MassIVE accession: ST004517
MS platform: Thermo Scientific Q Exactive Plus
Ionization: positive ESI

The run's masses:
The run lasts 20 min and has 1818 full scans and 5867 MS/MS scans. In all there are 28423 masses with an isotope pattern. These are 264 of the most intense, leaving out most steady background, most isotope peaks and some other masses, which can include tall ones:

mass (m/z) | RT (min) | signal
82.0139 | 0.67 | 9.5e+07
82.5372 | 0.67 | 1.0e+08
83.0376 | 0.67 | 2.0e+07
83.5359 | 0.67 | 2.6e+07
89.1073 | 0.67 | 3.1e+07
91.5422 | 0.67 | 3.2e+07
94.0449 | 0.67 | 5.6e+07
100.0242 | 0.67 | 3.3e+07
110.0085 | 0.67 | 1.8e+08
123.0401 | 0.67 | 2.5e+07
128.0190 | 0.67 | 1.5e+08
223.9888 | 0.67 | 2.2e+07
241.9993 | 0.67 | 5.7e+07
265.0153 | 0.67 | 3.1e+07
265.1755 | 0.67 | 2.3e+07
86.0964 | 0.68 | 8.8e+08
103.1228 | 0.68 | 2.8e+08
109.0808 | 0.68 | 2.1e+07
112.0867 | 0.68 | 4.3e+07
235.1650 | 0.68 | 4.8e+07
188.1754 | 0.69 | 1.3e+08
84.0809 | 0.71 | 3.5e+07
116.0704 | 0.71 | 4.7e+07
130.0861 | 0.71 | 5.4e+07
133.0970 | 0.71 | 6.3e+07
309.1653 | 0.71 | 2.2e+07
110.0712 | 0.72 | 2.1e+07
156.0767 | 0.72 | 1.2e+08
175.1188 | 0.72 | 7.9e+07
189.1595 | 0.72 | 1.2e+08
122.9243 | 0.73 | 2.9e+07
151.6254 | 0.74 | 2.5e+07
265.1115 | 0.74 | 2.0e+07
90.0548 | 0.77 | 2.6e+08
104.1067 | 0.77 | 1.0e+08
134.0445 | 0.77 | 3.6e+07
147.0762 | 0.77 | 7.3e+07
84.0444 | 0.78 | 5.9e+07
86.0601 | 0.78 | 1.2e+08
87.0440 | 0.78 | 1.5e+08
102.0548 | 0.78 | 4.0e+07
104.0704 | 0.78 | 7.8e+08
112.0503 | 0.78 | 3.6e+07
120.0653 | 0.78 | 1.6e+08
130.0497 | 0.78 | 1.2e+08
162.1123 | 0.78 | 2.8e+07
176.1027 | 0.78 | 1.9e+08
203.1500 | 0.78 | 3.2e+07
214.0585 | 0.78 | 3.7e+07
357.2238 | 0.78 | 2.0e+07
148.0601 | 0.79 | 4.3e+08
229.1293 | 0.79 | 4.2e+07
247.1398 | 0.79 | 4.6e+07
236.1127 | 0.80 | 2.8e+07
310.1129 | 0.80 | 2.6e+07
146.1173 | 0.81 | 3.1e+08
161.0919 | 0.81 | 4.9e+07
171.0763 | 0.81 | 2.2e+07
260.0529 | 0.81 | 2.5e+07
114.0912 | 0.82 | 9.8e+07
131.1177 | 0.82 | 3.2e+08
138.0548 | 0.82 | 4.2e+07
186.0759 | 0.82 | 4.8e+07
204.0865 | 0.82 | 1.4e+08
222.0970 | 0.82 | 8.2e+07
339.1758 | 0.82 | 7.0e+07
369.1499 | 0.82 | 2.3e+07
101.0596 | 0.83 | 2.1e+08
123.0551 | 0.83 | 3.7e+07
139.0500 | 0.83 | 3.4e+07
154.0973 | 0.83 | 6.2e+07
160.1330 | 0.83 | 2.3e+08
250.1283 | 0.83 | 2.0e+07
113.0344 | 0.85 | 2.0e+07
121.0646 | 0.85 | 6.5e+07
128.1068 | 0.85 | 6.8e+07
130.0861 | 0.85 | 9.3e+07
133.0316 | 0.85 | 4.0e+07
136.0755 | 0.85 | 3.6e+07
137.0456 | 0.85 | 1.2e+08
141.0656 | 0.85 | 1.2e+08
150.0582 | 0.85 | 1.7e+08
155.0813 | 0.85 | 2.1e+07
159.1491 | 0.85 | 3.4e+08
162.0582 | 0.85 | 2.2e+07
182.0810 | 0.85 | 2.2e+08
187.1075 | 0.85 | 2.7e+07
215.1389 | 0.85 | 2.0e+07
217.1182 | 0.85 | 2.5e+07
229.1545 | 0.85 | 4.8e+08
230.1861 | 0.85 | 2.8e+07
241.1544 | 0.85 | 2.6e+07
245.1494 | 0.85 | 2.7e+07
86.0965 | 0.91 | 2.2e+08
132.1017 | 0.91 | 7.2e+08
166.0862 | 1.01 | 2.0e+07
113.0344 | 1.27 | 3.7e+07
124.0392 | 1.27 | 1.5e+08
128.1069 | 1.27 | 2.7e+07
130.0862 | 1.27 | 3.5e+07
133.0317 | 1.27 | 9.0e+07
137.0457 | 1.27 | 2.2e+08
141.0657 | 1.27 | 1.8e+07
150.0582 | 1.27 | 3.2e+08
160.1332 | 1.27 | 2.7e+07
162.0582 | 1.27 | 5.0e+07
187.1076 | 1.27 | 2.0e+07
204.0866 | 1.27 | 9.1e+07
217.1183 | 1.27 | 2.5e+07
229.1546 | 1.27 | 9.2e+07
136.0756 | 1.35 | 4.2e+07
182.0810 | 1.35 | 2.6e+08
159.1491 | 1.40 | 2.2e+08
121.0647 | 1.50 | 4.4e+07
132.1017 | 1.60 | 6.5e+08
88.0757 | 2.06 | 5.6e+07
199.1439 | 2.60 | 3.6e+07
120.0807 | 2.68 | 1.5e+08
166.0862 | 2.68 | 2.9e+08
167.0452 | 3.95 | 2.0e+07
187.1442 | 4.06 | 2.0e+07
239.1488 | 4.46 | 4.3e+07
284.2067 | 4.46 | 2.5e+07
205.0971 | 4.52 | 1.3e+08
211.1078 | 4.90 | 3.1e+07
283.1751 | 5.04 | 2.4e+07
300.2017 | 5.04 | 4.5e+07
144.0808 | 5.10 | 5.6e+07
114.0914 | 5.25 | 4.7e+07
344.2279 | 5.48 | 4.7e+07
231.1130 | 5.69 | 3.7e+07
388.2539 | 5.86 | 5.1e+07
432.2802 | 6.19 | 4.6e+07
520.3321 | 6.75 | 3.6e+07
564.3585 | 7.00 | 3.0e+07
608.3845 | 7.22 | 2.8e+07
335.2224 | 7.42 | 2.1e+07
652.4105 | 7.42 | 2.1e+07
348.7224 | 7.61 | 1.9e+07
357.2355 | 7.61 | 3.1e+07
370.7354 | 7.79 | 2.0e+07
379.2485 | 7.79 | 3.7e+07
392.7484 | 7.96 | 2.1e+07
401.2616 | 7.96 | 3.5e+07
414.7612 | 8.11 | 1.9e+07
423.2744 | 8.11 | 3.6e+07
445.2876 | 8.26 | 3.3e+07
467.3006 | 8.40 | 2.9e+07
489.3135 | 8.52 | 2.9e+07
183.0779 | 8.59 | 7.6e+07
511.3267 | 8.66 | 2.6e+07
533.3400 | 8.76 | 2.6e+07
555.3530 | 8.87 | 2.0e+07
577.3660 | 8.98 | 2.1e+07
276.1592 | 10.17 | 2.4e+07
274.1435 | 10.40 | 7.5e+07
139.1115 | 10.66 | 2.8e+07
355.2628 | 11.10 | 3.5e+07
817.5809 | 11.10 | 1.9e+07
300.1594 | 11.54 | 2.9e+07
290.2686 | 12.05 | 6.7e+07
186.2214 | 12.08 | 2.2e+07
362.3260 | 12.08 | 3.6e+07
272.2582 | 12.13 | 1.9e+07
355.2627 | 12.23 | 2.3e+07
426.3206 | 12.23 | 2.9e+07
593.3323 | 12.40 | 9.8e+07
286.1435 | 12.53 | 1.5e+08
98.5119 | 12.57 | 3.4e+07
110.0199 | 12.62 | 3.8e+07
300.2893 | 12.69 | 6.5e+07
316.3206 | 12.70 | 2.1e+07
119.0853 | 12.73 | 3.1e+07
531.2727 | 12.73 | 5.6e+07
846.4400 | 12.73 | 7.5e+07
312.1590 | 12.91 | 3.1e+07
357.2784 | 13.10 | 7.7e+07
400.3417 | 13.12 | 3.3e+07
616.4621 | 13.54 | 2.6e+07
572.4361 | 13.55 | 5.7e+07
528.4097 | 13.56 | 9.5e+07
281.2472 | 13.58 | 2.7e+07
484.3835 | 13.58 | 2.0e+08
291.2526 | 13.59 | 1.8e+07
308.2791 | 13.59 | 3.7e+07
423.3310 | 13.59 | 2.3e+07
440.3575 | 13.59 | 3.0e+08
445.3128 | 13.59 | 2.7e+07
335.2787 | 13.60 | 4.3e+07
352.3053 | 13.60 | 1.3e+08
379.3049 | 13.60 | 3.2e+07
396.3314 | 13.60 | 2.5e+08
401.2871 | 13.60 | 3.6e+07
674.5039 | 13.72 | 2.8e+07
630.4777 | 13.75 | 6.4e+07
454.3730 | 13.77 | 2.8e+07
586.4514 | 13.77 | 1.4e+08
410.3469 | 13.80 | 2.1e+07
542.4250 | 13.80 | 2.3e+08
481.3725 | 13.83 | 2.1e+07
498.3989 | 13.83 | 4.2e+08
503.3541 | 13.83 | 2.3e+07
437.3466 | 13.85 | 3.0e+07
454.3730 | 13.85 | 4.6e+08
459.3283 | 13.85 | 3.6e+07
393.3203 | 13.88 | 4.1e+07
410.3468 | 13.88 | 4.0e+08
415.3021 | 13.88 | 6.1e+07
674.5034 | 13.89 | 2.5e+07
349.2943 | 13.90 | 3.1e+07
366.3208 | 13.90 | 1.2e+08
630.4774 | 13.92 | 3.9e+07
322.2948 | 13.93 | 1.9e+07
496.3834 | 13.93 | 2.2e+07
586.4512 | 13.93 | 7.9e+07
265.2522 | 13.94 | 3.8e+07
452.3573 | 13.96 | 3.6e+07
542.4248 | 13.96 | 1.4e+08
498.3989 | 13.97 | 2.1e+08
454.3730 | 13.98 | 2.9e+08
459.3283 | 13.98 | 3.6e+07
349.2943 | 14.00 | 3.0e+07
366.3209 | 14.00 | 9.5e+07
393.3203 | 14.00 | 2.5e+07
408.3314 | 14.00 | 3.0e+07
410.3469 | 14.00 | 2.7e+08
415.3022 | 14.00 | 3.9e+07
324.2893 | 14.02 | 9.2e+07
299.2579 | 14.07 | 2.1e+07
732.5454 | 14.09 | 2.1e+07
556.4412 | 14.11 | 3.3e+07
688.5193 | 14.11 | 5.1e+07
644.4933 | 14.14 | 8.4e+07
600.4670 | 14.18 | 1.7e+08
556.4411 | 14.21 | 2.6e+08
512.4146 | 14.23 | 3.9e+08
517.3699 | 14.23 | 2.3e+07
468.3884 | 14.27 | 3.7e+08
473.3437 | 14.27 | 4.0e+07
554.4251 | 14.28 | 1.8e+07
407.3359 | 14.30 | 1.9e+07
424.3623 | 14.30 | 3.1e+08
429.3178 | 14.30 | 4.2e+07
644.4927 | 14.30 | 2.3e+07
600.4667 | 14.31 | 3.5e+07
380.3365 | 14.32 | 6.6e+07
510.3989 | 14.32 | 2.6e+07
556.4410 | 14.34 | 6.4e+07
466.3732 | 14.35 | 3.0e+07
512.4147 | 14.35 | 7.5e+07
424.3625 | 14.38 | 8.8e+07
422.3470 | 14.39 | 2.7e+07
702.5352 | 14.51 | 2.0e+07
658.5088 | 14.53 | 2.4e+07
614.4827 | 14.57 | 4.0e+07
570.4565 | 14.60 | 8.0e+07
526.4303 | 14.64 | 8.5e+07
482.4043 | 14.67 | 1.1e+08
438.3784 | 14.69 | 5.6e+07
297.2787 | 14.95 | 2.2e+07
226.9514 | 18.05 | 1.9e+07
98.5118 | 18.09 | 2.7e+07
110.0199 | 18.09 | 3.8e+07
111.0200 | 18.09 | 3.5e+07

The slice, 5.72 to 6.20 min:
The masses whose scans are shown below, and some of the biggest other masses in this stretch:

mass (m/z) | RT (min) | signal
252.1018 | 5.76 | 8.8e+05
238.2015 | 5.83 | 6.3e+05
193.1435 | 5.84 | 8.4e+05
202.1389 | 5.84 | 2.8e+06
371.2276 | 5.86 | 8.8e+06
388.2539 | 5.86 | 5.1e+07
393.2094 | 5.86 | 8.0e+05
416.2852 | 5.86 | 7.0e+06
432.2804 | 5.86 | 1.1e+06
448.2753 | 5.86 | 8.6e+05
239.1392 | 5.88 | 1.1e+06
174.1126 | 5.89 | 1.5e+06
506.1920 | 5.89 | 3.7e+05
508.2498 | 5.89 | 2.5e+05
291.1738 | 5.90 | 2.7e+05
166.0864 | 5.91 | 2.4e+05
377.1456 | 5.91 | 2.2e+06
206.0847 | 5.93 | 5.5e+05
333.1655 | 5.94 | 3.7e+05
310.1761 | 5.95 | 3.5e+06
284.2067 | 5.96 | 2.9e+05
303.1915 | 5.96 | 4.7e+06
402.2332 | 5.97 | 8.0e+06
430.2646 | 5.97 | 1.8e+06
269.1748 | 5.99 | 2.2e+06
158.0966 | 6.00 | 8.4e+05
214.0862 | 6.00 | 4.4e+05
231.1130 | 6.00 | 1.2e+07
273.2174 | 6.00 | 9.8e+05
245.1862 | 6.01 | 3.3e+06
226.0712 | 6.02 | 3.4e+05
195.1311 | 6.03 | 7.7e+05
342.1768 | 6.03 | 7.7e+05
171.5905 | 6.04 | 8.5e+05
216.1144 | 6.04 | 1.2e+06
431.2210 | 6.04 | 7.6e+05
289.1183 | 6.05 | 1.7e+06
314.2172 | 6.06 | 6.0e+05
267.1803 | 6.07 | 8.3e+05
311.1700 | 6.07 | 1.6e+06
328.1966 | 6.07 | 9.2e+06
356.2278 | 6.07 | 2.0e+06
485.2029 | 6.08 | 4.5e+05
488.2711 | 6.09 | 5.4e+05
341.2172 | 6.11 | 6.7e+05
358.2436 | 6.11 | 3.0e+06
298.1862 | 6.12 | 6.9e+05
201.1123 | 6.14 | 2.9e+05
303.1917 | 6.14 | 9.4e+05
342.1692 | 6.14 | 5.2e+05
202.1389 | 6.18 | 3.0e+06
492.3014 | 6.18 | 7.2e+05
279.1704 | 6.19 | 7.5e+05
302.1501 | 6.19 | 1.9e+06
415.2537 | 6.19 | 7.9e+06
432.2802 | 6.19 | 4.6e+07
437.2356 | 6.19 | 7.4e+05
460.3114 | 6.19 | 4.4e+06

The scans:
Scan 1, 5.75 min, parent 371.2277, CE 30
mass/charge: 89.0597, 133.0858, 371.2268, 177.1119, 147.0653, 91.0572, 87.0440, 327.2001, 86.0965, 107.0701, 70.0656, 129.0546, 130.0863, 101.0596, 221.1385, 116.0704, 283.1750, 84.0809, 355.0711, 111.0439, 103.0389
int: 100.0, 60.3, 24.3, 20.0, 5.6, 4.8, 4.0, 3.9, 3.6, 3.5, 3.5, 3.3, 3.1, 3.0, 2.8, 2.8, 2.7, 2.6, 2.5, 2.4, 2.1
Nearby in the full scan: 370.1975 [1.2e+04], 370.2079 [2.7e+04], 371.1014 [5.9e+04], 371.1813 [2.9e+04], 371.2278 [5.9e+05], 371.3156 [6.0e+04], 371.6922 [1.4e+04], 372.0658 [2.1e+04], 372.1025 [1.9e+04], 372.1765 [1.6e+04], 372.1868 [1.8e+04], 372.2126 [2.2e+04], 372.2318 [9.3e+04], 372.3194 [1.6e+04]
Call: [M+H]+ of C16H34O9: Octaethylene glycol, OCCOCCOCCOCCOCCOCCOCCOCCO. Confidence 0.90.
Possible structures for C16H34O9 [M+H]+ (probability):
  Octaethylene glycol, OCCOCCOCCOCCOCCOCCOCCOCCO, p=0.90
  none of these, p=0.10
Peak assignments:
  371.2268 = C16H35O9+ (precursor)
  177.1119 = C8H17O4+ (piece *CCOCCOCCOCCO)
  147.0653 = C6H11O4+
  133.0858 = C6H13O3+ (piece *CCOCCOCCO)
  89.0597 = C4H9O2+ (piece *CCOCCO)

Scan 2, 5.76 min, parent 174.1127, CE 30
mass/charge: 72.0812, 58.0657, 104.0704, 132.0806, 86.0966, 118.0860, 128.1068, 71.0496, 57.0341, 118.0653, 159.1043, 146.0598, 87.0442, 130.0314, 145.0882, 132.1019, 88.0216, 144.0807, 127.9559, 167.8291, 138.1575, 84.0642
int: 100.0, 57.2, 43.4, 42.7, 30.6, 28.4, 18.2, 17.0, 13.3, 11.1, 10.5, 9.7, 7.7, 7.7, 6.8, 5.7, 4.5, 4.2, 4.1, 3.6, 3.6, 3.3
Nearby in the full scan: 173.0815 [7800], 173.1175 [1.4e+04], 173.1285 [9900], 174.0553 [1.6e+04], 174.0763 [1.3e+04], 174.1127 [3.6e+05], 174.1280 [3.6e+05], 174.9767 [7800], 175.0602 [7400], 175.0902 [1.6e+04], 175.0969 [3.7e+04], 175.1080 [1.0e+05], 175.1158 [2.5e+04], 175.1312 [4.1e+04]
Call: C8H16NO3+; most likely C8H15NO3 as [M+H]+. No structure assigned. Confidence 0.95.
Peak assignments:
  132.1019 = C6H14NO2+ loss of C2H2O
  128.1068 = C7H14NO+ loss of CH2O2
  118.0860 = C5H12NO2+ loss of C3H4O
  104.0704 = C4H10NO2+ loss of C4H6O
  87.0442 = C4H7O2+ loss of C4H9NO
  86.0966 = C5H12N+ loss of C3H4O3
  72.0812 = C4H10N+
  71.0496 = C4H7O+
  58.0657 = C3H8N+
  57.0341 = C3H5O+

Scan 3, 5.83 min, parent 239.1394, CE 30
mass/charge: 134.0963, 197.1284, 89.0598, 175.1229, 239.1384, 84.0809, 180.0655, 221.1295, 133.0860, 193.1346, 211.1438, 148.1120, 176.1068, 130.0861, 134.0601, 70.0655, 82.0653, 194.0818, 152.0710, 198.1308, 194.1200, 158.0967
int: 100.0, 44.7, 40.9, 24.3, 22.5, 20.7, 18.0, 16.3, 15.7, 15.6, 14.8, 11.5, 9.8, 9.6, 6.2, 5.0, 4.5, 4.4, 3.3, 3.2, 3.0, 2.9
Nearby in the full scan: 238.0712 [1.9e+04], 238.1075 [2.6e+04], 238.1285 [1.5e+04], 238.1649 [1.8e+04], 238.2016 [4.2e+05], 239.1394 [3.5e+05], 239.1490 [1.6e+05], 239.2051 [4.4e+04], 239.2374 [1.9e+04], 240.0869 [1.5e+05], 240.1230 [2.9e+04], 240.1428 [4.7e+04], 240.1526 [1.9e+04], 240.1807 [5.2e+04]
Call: C12H19N2O3+; most likely C12H18N2O3 as [M+H]+. No structure assigned. Confidence 0.94.
Possible structures for C12H18N2O3 [M+H]+ (probability):
  CC(=O)NC(CCCCn1cccc1)C(=O)O (in silico), p=0.13
  CC(=O)c1cccn1CCCCC(N)C(=O)O (in silico), p=0.06
  none of these, p=0.81
Peak assignments:
  239.1384 = C12H19N2O3+ (precursor)
  211.1438 = C11H19N2O2+ loss of CO
  197.1284 = C10H17N2O2+ loss of C2H2O
  194.0818 = C10H12NO3+ loss of C2H7N
  180.0655 = C9H10NO3+ loss of C3H9N
  176.1068 = C11H14NO+ loss of CH5NO2
  175.1229 = C11H15N2+ loss of CH2O2 + H2O
  148.1120 = C10H14N+ loss of C2H5NO3
  134.0963 = C9H12N+
  134.0601 = C8H8NO+
  130.0861 = C6H12NO2+
  84.0809 = C5H10N+
  82.0653 = C5H8N+
  70.0655 = C4H8N+

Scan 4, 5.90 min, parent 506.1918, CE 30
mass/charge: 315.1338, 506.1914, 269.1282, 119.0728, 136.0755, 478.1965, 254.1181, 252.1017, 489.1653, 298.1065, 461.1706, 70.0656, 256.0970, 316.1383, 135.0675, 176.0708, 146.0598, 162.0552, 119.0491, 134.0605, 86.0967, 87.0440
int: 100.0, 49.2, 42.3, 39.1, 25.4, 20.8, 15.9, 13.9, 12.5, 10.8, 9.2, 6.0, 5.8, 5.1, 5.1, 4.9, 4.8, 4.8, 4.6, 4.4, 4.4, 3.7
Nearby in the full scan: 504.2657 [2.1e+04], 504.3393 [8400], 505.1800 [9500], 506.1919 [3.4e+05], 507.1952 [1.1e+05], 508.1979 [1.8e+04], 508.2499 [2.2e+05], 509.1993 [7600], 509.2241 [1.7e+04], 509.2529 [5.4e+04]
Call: C27H28N3O7+; most likely C27H27N3O7 as [M+H]+. No structure assigned. Confidence 0.98.
Possible structures for C27H27N3O7 [M+H]+ (probability):
  NC1Cc2ccc(O)c(c2)Oc2ccc(cc2)CC(C(=O)O)NC(=O)C(Cc2ccc(O)cc2)NC1=O (in silico), p=0.14
  NC1Cc2ccc(cc2)Oc2cc(ccc2O)CC(C(=O)O)N=C(O)C(Cc2ccc(O)cc2)N=C1O (in silico), p=0.03
  none of these, p=0.83
Peak assignments:
  506.1914 = C27H28N3O7+ (precursor)
  489.1653 = C27H25N2O7+ loss of NH3
  478.1965 = C26H28N3O6+ loss of CO
  461.1706 = C26H25N2O6+ loss of CH3NO
  315.1338 = C17H19N2O4+
  298.1065 = C17H16NO4+
  269.1282 = C16H17N2O2+
  256.0970 = C15H14NO3+
  254.1181 = C16H16NO2+
  252.1017 = C16H14NO2+
  176.0708 = C10H10NO2+
  162.0552 = C9H8NO2+
  146.0598 = C9H8NO+
  136.0755 = C8H10NO+
  134.0605 = C8H8NO+
  119.0728 = C8H9N+•
  119.0491 = C8H7O+
  86.0967 = C5H12N+
  70.0656 = C4H8N+

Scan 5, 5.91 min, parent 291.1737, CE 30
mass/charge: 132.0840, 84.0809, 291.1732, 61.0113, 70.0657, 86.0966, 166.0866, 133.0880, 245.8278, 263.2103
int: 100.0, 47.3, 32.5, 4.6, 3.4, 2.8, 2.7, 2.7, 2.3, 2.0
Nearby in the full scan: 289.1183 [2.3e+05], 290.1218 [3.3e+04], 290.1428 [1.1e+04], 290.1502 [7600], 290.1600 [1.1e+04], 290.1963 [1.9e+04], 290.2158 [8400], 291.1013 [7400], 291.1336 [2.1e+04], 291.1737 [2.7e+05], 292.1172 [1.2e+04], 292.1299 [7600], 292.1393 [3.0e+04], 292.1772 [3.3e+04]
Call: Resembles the [M+H]+ spectrum of Met-Leu (CSCCC(N)C(=O)NC(CC(C)C)C(=O)O, m/z 263.1424); the precursor differs by +C2H4. Formula C13H26N2O3S, [M+H]+. The formula is firmer than the structure.
Peak assignments:
  291.1732 = C13H27N2O3S+ (precursor)
  132.0840 = C6H14NS+
  86.0966 = C5H12N+
  84.0809 = C5H10N+
  70.0657 = C4H8N+
  61.0113 = C2H5S+

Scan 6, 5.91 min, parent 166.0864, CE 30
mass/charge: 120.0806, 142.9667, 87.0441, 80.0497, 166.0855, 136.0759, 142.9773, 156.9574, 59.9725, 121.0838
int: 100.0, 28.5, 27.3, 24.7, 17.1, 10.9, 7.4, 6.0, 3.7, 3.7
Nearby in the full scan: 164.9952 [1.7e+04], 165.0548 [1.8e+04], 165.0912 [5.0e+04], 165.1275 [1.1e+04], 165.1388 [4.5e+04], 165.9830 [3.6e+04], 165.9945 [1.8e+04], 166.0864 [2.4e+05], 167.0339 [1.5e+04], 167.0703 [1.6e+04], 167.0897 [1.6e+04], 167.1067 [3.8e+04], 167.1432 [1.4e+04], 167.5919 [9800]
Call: Composition C9H12NO2+; not identified further. Possibly formed in the source. Confidence 1.00.
Peak assignments:
  166.0855 = C9H12NO2+ (precursor)
  136.0759 = C8H10NO+ loss of CH2O
  120.0806 = C8H10N+ loss of CH2O2
  87.0441 = C4H7O2+ loss of C5H5N
  80.0497 = C5H6N+ loss of C4H6O2

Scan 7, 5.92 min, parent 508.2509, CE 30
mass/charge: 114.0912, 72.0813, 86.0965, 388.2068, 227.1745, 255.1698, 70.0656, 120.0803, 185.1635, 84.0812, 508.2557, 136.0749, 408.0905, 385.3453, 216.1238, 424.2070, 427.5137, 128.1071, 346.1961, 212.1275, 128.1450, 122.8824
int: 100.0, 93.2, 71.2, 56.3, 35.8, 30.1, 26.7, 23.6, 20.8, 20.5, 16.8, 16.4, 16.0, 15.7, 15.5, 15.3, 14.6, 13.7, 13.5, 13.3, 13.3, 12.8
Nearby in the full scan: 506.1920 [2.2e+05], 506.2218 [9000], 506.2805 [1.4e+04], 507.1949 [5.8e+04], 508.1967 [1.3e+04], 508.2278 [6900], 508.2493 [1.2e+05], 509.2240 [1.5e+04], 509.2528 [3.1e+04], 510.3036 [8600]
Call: C21H38N3O11+; most likely C21H37N3O11 as [M+H]+. No structure assigned. Confidence 0.88.
Peak assignments:
  508.2557 = C21H38N3O11+ (precursor)
  424.2070 = C20H30N3O7+
  388.2068 = C17H30N3O7+
  346.1961 = C15H28N3O6+
  255.1698 = C13H23N2O3+
  227.1745 = C12H23N2O2+
  216.1238 = C10H18NO4+
  212.1275 = C11H18NO3+
  136.0749 = C8H10NO+
  128.1071 = C7H14NO+
  120.0803 = C8H10N+
  114.0912 = C6H12NO+
  86.0965 = C5H12N+
  84.0812 = C5H10N+
  72.0813 = C4H10N+
  70.0656 = C4H8N+

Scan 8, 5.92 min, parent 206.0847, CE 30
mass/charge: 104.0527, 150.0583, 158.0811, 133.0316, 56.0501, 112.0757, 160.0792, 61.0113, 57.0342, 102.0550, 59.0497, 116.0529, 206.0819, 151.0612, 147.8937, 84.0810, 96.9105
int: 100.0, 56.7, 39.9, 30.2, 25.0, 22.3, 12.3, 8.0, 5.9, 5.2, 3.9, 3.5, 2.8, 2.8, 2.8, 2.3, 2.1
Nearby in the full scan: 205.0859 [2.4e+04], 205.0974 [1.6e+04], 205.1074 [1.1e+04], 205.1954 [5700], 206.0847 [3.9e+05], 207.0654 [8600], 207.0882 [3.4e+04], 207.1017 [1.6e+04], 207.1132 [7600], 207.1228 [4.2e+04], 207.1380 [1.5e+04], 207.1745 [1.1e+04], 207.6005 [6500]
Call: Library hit: CCC(=O)NC(CCSC)C(=O)O; C8H15NO3S; [M+H]+. Stereochemistry is not determined.
Peak assignments:
  160.0792 = C7H14NOS+ loss of CH2O2
  158.0811 = C7H12NO3+ loss of CH4S
  150.0583 = C5H12NO2S+ (piece *NC(CCSC)C(=O)O)
  133.0316 = C5H9O2S+ (piece *C(CCSC)C(=O)O)
  112.0757 = C6H10NO+ loss of C2H6O2S
  104.0527 = C4H10NS+
  102.0550 = C4H8NO2+
  61.0113 = C2H5S+
  57.0342 = C3H5O+
  56.0501 = C3H6N+

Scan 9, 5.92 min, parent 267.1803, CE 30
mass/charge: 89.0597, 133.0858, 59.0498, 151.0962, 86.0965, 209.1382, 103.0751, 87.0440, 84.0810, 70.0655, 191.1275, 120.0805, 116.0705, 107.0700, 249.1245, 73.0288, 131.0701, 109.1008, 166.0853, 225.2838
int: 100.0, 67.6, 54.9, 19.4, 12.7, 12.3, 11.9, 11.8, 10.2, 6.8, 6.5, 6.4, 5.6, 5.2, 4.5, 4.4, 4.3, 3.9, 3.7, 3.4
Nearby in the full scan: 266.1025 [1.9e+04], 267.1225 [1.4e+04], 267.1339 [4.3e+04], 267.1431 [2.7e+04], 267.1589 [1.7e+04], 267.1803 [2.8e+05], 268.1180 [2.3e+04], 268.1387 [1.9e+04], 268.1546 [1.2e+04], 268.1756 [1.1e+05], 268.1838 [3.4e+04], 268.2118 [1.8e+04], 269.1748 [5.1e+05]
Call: Low-mass fragments fit 133.0858 C6H13O3+, 120.0805 C8H10N+, 116.0705 C5H10NO2+, 107.0700 C4H11O3+, 103.0751 C5H11O2+, 89.0597 C4H9O2+, 86.0965 C5H12N+, 84.0810 C5H10N+, 70.0655 C4H8N+, 59.0498 C3H7O+.

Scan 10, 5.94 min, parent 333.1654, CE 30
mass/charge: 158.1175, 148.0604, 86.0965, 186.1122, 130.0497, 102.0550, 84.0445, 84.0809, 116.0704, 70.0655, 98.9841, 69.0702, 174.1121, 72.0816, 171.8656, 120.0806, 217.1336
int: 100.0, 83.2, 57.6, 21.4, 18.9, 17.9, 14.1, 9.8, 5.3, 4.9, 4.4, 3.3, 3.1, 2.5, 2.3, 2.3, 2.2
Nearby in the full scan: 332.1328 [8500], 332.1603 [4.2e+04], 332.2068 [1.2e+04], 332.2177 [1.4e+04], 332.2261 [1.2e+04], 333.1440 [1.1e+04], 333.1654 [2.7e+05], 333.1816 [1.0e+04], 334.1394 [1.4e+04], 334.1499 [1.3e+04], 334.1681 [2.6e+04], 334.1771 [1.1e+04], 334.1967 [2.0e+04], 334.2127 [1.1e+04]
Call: C14H25N2O7+; most likely C14H24N2O7 as [M+H]+. No structure assigned. Confidence 0.99.
Possible structures for C14H24N2O7 [M+H]+ (probability):
  CCC(C)C(NC(=O)C(C)O)C(=O)NC(CCC(=O)O)C(=O)O (in silico), p=0.20
  none of these, p=0.80
Peak assignments:
  186.1122 = C9H16NO3+
  158.1175 = C8H16NO2+
  148.0604 = C5H10NO4+
  130.0497 = C5H8NO3+
  116.0704 = C5H10NO2+
  102.0550 = C4H8NO2+
  86.0965 = C5H12N+
  84.0809 = C5H10N+
  84.0445 = C4H6NO+
  70.0655 = C4H8N+

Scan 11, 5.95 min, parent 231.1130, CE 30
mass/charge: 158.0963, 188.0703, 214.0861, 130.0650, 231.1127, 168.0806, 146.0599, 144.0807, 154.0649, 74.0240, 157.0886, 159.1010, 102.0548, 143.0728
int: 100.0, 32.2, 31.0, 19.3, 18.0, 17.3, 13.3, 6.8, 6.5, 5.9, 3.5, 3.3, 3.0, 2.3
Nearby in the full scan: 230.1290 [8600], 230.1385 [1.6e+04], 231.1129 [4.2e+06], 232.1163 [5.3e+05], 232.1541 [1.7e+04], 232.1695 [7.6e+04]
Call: [M+H]+, C13H14N2O2, CC1NC(C(=O)O)Cc2c1[nH]c1ccccc21, Tetrahydroharman-3-carboxylic acid [level 2].
Peak assignments:
  231.1127 = C13H15N2O2+ (precursor)
  214.0861 = C13H12NO2+ loss of NH3
  188.0703 = C11H10NO2+ loss of C2H5N
  168.0806 = C12H10N+ loss of CH5NO2
  158.0963 = C11H12N+ loss of C2H3NO2
  154.0649 = C11H8N+ loss of C2H7NO2
  146.0599 = C9H8NO+ loss of C4H7NO
  144.0807 = C10H10N+ loss of C3H5NO2
  130.0650 = C9H8N+ indolylmethyl (quinolinium)
  102.0548 = C4H8NO2+
  74.0240 = C2H4NO2+

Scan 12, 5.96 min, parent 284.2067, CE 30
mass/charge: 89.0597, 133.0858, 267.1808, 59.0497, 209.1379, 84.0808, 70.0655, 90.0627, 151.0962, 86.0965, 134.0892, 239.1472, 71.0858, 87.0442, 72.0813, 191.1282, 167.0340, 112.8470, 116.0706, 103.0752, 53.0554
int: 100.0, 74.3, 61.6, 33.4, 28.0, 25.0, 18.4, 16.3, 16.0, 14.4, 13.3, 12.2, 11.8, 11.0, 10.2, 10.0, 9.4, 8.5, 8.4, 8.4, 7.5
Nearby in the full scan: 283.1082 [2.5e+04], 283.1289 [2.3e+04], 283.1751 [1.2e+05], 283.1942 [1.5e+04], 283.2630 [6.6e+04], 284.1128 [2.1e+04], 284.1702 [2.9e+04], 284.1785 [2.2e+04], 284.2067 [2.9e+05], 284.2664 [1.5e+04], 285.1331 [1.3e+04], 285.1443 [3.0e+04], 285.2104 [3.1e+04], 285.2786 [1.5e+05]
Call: Composition C12H30NO6+; not identified further. Confidence 1.00.
Peak assignments:
  267.1808 = C12H27O6+ loss of NH3
  209.1379 = C9H21O5+ loss of C3H9NO
  191.1282 = C9H19O4+
  151.0962 = C6H15O4+
  133.0858 = C6H13O3+
  103.0752 = C5H11O2+
  89.0597 = C4H9O2+
  87.0442 = C4H7O2+
  71.0858 = C5H11+
  59.0497 = C3H7O+

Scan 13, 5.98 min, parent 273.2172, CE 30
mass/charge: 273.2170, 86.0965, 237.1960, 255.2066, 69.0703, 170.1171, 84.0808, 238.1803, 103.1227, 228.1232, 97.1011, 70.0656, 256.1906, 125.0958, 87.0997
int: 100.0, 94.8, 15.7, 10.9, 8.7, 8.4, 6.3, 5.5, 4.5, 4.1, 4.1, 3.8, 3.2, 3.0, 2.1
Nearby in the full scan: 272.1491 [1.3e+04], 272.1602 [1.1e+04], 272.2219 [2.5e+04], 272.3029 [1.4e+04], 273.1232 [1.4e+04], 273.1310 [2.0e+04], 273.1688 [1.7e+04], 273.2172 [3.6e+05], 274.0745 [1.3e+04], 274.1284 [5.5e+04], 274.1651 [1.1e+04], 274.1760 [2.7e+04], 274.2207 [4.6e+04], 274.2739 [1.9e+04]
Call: C14H29N2O3+; most likely C14H28N2O3 as [M+H]+. No structure assigned. Confidence 0.99. Likely class: Fatty Acyls.
Possible structures for C14H28N2O3 [M+H]+ (probability):
  NCCCCCNC(=O)CCCCCCCC(=O)O (in silico), p=0.20
  none of these, p=0.80
Peak assignments:
  273.2170 = C14H29N2O3+ (precursor)
  255.2066 = C14H27N2O2+ loss of H2O
  238.1803 = C14H24NO2+ loss of H2O + NH3
  237.1960 = C14H25N2O+ loss of 2 H2O
  170.1171 = C9H16NO2+
  103.1227 = C5H15N2+
  97.1011 = C7H13+
  86.0965 = C5H12N+
  84.0808 = C5H10N+
  70.0656 = C4H8N+
  69.0703 = C5H9+

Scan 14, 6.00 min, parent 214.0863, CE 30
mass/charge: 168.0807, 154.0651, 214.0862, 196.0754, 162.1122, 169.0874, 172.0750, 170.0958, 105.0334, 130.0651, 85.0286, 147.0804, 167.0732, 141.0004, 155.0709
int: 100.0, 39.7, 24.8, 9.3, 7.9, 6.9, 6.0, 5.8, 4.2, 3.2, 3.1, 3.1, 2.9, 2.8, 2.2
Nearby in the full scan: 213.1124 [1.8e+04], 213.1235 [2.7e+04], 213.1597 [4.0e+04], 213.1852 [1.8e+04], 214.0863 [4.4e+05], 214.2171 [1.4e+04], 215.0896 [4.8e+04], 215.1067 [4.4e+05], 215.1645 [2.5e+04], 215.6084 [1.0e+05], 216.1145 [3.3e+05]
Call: Appears at about the same time as scan 11, and the two masses fit one molecule, C13H14N2O2, as [M+H]+ there and [M+H-NH3]+ here. So this ion is probably C13H12NO2+.
Peak assignments:
  214.0862 = C13H12NO2+ (precursor)
  196.0754 = C13H10NO+ loss of H2O
  172.0750 = C11H10NO+ loss of C2H2O
  170.0958 = C12H12N+ loss of CO2
  168.0807 = C12H10N+ loss of CH2O2
  154.0651 = C11H8N+ loss of C2H4O2
  105.0334 = C7H5O+

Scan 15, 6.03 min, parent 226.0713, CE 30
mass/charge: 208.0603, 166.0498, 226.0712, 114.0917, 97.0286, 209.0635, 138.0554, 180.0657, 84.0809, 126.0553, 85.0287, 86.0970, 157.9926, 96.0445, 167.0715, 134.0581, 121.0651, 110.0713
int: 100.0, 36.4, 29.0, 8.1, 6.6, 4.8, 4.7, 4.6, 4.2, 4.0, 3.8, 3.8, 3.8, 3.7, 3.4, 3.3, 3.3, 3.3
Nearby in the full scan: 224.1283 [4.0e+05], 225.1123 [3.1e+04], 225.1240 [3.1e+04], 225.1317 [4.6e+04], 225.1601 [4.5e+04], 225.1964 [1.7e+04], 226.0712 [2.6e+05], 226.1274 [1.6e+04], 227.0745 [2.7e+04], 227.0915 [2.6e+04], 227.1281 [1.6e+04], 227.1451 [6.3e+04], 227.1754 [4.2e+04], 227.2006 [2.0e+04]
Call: Tentative composition C10H12NO5+. Confidence 0.83.
Peak assignments:
  226.0712 = C10H12NO5+ (precursor)
  208.0603 = C10H10NO4+ loss of H2O
  180.0657 = C9H10NO3+ loss of CH2O2
  166.0498 = C8H8NO3+ loss of C2H4O2
  138.0554 = C7H8NO2+ loss of C3H4O3
  126.0553 = C6H8NO2+
  97.0286 = C5H5O2+

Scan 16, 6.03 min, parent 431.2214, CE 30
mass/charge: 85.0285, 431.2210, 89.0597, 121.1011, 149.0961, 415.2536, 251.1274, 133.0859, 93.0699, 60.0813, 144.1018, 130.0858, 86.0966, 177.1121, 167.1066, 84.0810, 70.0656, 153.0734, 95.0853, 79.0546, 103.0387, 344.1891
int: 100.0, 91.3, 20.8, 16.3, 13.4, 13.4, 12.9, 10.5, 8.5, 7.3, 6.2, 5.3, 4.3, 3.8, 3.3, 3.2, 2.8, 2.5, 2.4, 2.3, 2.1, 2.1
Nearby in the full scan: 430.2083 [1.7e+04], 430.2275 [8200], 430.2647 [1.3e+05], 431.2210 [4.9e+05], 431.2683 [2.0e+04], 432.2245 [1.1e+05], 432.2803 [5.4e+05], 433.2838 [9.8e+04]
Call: Low-mass fragments fit 149.0961 C10H13O+, 144.1018 C7H14NO2+, 133.0859 C6H13O3+, 121.1011 C9H13+, 93.0699 C7H9+, 89.0597 C4H9O2+, 85.0285 C4H5O2+, 60.0813 C3H10N+. Tentative formulas, best first: C20H35N2O6S+, score 0.36.

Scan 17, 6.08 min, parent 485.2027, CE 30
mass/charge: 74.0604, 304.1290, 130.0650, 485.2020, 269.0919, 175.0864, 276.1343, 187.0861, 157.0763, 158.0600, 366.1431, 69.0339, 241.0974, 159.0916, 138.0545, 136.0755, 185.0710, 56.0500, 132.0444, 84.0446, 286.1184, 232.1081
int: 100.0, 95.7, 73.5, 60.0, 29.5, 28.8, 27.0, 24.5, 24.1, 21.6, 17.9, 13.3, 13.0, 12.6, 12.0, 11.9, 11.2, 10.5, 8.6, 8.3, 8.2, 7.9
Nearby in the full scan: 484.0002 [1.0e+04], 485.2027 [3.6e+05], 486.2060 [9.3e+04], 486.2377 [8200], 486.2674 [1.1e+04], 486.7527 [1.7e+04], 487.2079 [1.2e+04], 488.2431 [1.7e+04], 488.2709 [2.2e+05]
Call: C24H29N4O7+; most likely C24H28N4O7 as [M+H]+. No structure assigned. Confidence 0.93.
Peak assignments:
  485.2020 = C24H29N4O7+ (precursor)
  366.1431 = C20H20N3O4+
  304.1290 = C15H18N3O4+
  286.1184 = C15H16N3O3+
  276.1343 = C14H18N3O3+
  269.0919 = C15H13N2O3+
  241.0974 = C14H13N2O2+
  232.1081 = C12H14N3O2+
  187.0861 = C11H11N2O+
  185.0710 = C11H9N2O+
  175.0864 = C10H11N2O+
  159.0916 = C10H11N2+
  158.0600 = C10H8NO+
  157.0763 = C10H9N2+
  138.0545 = C7H8NO2+
  136.0755 = C8H10NO+
  132.0444 = C8H6NO+
  130.0650 = C9H8N+
  84.0446 = C4H6NO+
  74.0604 = C3H8NO+
  69.0339 = C4H5O+
  56.0500 = C3H6N+

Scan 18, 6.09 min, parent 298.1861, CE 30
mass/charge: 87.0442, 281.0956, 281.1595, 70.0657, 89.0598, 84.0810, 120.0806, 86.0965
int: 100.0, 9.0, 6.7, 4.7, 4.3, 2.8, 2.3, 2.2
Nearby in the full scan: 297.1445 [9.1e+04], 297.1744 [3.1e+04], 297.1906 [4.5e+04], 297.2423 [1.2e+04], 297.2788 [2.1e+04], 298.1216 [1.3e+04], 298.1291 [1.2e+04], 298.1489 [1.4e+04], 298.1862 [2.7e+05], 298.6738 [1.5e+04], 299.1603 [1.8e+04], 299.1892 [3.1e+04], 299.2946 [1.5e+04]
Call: Composition C12H28NO7+; not identified further. Confidence 1.00.
Peak assignments:
  281.1595 = C12H25O7+ loss of NH3
  89.0598 = C4H9O2+
  87.0442 = C4H7O2+

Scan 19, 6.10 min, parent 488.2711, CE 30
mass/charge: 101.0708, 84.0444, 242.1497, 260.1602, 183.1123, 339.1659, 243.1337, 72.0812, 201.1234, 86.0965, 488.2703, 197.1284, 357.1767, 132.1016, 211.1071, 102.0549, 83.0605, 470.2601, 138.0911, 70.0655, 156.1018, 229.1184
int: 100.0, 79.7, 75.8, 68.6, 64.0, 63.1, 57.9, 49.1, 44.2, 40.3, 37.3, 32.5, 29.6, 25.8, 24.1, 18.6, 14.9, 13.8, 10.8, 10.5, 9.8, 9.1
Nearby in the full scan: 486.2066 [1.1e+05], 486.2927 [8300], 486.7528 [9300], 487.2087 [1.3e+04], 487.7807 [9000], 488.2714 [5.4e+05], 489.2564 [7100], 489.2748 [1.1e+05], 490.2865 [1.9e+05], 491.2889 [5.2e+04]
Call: C21H38N5O8+; most likely C21H37N5O8 as [M+H]+. No structure assigned. Confidence 0.99.
Peak assignments:
  488.2703 = C21H38N5O8+ (precursor)
  470.2601 = C21H36N5O7+ loss of H2O
  357.1767 = C15H25N4O6+
  339.1659 = C15H23N4O5+
  260.1602 = C11H22N3O4+
  243.1337 = C11H19N2O4+
  242.1497 = C11H20N3O3+
  229.1184 = C10H17N2O4+
  211.1071 = C10H15N2O3+
  201.1234 = C9H17N2O3+
  197.1284 = C10H17N2O2+
  183.1123 = C9H15N2O2+
  156.1018 = C8H14NO2+
  138.0911 = C8H12NO+
  132.1016 = C6H14NO2+
  102.0549 = C4H8NO2+
  101.0708 = C4H9N2O+
  86.0965 = C5H12N+
  84.0444 = C4H6NO+
  83.0605 = C4H7N2+
  72.0812 = C4H10N+
  70.0655 = C4H8N+

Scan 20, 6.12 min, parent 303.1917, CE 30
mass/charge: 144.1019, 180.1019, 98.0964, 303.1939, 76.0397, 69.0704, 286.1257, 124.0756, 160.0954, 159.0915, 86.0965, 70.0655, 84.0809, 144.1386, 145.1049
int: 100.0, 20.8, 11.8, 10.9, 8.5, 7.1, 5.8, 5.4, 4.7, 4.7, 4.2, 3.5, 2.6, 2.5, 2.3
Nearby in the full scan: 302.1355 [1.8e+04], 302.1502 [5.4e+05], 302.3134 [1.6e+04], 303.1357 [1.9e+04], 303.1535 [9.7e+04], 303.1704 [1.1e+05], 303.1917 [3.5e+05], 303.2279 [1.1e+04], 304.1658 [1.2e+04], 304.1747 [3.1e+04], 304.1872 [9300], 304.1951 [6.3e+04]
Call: C14H27N2O5+; most likely C14H26N2O5 as [M+H]+. No structure assigned. Confidence 0.93.
Peak assignments:
  303.1939 = C14H27N2O5+ (precursor)
  159.0915 = C10H11N2+
  144.1019 = C7H14NO2+
  124.0756 = C7H10NO+
  98.0964 = C6H12N+
  86.0965 = C5H12N+
  76.0397 = C2H6NO2+
  69.0704 = C5H9+

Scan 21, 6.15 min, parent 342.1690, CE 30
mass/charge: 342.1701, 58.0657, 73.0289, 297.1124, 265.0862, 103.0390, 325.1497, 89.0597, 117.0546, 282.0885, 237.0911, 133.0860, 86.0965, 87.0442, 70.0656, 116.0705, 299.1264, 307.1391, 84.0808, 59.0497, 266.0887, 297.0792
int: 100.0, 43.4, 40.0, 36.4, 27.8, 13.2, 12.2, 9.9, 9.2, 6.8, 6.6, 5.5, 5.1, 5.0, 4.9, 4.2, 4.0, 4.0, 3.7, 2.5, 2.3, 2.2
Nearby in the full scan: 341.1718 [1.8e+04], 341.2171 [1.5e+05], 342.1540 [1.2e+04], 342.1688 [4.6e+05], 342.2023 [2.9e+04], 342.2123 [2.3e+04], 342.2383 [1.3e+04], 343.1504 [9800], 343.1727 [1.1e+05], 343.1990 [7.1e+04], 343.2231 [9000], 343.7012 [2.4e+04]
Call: C20H24NO4+; most likely C20H24NO4 as [M]+. No structure assigned. Confidence 0.96.
Possible structures (probability):
  Magnoflorine, COc1cc2c3c(c1[O-])-c1c(ccc(OC)c1O)CC3[N+](C)(C)CC2 as [M+H]+, p=0.10
  COc1cc2c(cc1O)CC1c3c(cc(O)c(OC)c3-2)CC[N+]1(C)C as [M]+, p=0.04
  none of these, p=0.86
Peak assignments:
  342.1701 = C20H24NO4+ (precursor)
  299.1264 = C18H19O4+ loss of C2H5N
  297.1124 = C18H17O4+ loss of C2H7N
  282.0885 = C17H14O4+•
  265.0862 = C17H13O3+
  237.0911 = C16H13O2+
  117.0546 = C5H9O3+
  116.0705 = C5H10NO2+
  103.0390 = C4H7O3+
  87.0442 = C4H7O2+
  86.0965 = C5H12N+
  84.0808 = C5H10N+
  73.0289 = C3H5O2+
  70.0656 = C4H8N+
  59.0497 = C3H7O+
  58.0657 = C3H8N+

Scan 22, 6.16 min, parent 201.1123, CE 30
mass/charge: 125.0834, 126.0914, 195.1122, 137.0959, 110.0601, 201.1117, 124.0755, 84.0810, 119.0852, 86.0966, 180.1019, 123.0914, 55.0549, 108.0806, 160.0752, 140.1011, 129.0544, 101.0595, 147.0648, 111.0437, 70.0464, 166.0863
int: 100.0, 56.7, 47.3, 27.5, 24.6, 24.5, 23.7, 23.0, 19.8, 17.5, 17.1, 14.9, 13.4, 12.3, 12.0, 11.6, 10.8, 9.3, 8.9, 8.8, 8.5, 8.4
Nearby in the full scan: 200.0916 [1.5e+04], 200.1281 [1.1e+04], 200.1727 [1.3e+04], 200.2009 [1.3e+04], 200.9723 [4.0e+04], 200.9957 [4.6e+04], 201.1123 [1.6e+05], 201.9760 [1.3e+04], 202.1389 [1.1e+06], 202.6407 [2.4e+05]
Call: Mass differences fit CH2O2 + H2O to 137.0959, C6H10O4 to 55.0549. Low-mass fragments fit 137.0959 C9H13O+, 129.0544 C6H9O3+, 126.0914 C7H12NO+, 124.0755 C7H10NO+, 123.0914 C7H11N2+, 108.0806 C7H10N+, 101.0595 C5H9O2+, 84.0810 C5H10N+, 55.0549 C4H7+.

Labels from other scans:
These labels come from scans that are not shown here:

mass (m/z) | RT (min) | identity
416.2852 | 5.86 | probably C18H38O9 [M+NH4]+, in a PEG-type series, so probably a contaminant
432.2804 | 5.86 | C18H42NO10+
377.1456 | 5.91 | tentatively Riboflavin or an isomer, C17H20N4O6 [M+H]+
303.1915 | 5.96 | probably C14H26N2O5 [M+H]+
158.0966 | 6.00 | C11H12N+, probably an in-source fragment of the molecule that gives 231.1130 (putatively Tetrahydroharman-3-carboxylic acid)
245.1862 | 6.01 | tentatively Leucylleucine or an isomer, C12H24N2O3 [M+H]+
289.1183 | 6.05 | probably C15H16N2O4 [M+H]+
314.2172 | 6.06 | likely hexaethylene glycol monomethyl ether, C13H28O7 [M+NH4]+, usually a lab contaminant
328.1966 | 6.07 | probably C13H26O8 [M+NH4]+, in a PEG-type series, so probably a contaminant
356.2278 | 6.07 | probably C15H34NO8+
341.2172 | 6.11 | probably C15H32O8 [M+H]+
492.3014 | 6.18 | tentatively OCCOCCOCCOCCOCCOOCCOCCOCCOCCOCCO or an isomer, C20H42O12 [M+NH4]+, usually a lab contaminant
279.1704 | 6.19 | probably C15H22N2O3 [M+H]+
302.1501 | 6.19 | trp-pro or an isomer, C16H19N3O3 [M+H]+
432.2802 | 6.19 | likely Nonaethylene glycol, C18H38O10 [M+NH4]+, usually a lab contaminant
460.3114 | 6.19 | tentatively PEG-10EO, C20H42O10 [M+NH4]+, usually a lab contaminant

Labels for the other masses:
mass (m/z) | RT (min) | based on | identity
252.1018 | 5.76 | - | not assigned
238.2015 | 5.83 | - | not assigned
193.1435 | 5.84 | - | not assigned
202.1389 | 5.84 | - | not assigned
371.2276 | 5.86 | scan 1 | Octaethylene glycol, C16H34O9 [M+H]+, usually a lab contaminant
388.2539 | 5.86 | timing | probably [M+NH4]+ of the molecule that gives 371.2276 (Octaethylene glycol), usually a lab contaminant
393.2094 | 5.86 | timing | probably [M+Na]+ of the molecule that gives 371.2276 (Octaethylene glycol), usually a lab contaminant
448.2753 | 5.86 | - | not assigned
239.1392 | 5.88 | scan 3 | probably C12H18N2O3 [M+H]+
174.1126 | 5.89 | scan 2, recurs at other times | probably C8H15NO3 [M+H]+ (perhaps background, or a peak's tail)
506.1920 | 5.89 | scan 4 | probably C27H27N3O7 [M+H]+
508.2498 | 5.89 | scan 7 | probably C21H37N3O11 [M+H]+
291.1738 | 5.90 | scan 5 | probably C13H26N2O3S [M+H]+
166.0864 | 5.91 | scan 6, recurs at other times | C9H12NO2+ (perhaps background, or a peak's tail)
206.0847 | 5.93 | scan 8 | putatively CCC(=O)NC(CCSC)C(=O)O, C8H15NO3S [M+H]+
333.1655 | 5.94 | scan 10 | probably C14H24N2O7 [M+H]+
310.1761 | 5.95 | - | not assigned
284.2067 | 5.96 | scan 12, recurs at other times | C12H30NO6+ (perhaps background, or a peak's tail)
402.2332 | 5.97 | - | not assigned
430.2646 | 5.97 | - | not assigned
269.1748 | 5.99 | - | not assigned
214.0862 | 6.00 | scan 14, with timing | probably [M+H-NH3]+ of the molecule that gives 231.1130 (putatively Tetrahydroharman-3-carboxylic acid)
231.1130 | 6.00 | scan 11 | putatively Tetrahydroharman-3-carboxylic acid, C13H14N2O2 [M+H]+
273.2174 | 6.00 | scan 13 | probably C14H28N2O3 [M+H]+
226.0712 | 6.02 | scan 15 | tentatively C10H12NO5+
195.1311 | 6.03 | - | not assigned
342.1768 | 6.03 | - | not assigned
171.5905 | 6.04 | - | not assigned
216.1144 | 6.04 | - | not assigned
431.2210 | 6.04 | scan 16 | not assigned
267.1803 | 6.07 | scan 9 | not assigned
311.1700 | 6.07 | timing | probably [M+H]+ of the molecule that gives 328.1966 (C13H26O8), in a PEG-type series, so probably a contaminant
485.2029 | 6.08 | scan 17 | probably C24H28N4O7 [M+H]+
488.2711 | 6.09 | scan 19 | probably C21H37N5O8 [M+H]+
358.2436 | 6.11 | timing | probably [M+NH4]+ of the molecule that gives 341.2172 (C15H32O8)
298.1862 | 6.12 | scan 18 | C12H28NO7+
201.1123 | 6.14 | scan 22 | not assigned
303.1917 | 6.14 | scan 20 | probably C14H26N2O5 [M+H]+
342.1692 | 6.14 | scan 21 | probably C20H24NO4 [M]+
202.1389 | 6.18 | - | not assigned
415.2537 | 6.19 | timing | probably [M+H]+ of the molecule that gives 432.2802 (likely Nonaethylene glycol), usually a lab contaminant
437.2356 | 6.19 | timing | probably [M+Na]+ of the molecule that gives 432.2802 (likely Nonaethylene glycol), usually a lab contaminant

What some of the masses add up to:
- At 5.86 min, 3 masses probably come from one molecule, Octaethylene glycol (C16H34O9), usually a lab contaminant: 371.2276 [M+H]+, 393.2094 [M+Na]+ and 388.2539 [M+NH4]+.
- At 6.00 min, 3 masses probably come from one molecule, putatively Tetrahydroharman-3-carboxylic acid (C13H14N2O2): 231.1130 [M+H]+, 214.0862 [M+H-NH3]+ and 158.0966 fragment.
- At 6.07 min, 2 masses probably come from one molecule, C13H26O8, in a PEG-type series, so probably a contaminant: 328.1966 [M+NH4]+ and 311.1700 [M+H]+.
- At 6.11 min, 2 masses probably come from one molecule, C15H32O8: 341.2172 [M+H]+ and 358.2436 [M+NH4]+.
- At 6.19 min, 3 masses probably come from one molecule, likely Nonaethylene glycol (C18H38O10), usually a lab contaminant: 432.2802 [M+NH4]+, 415.2537 [M+H]+ and 437.2356 [M+Na]+.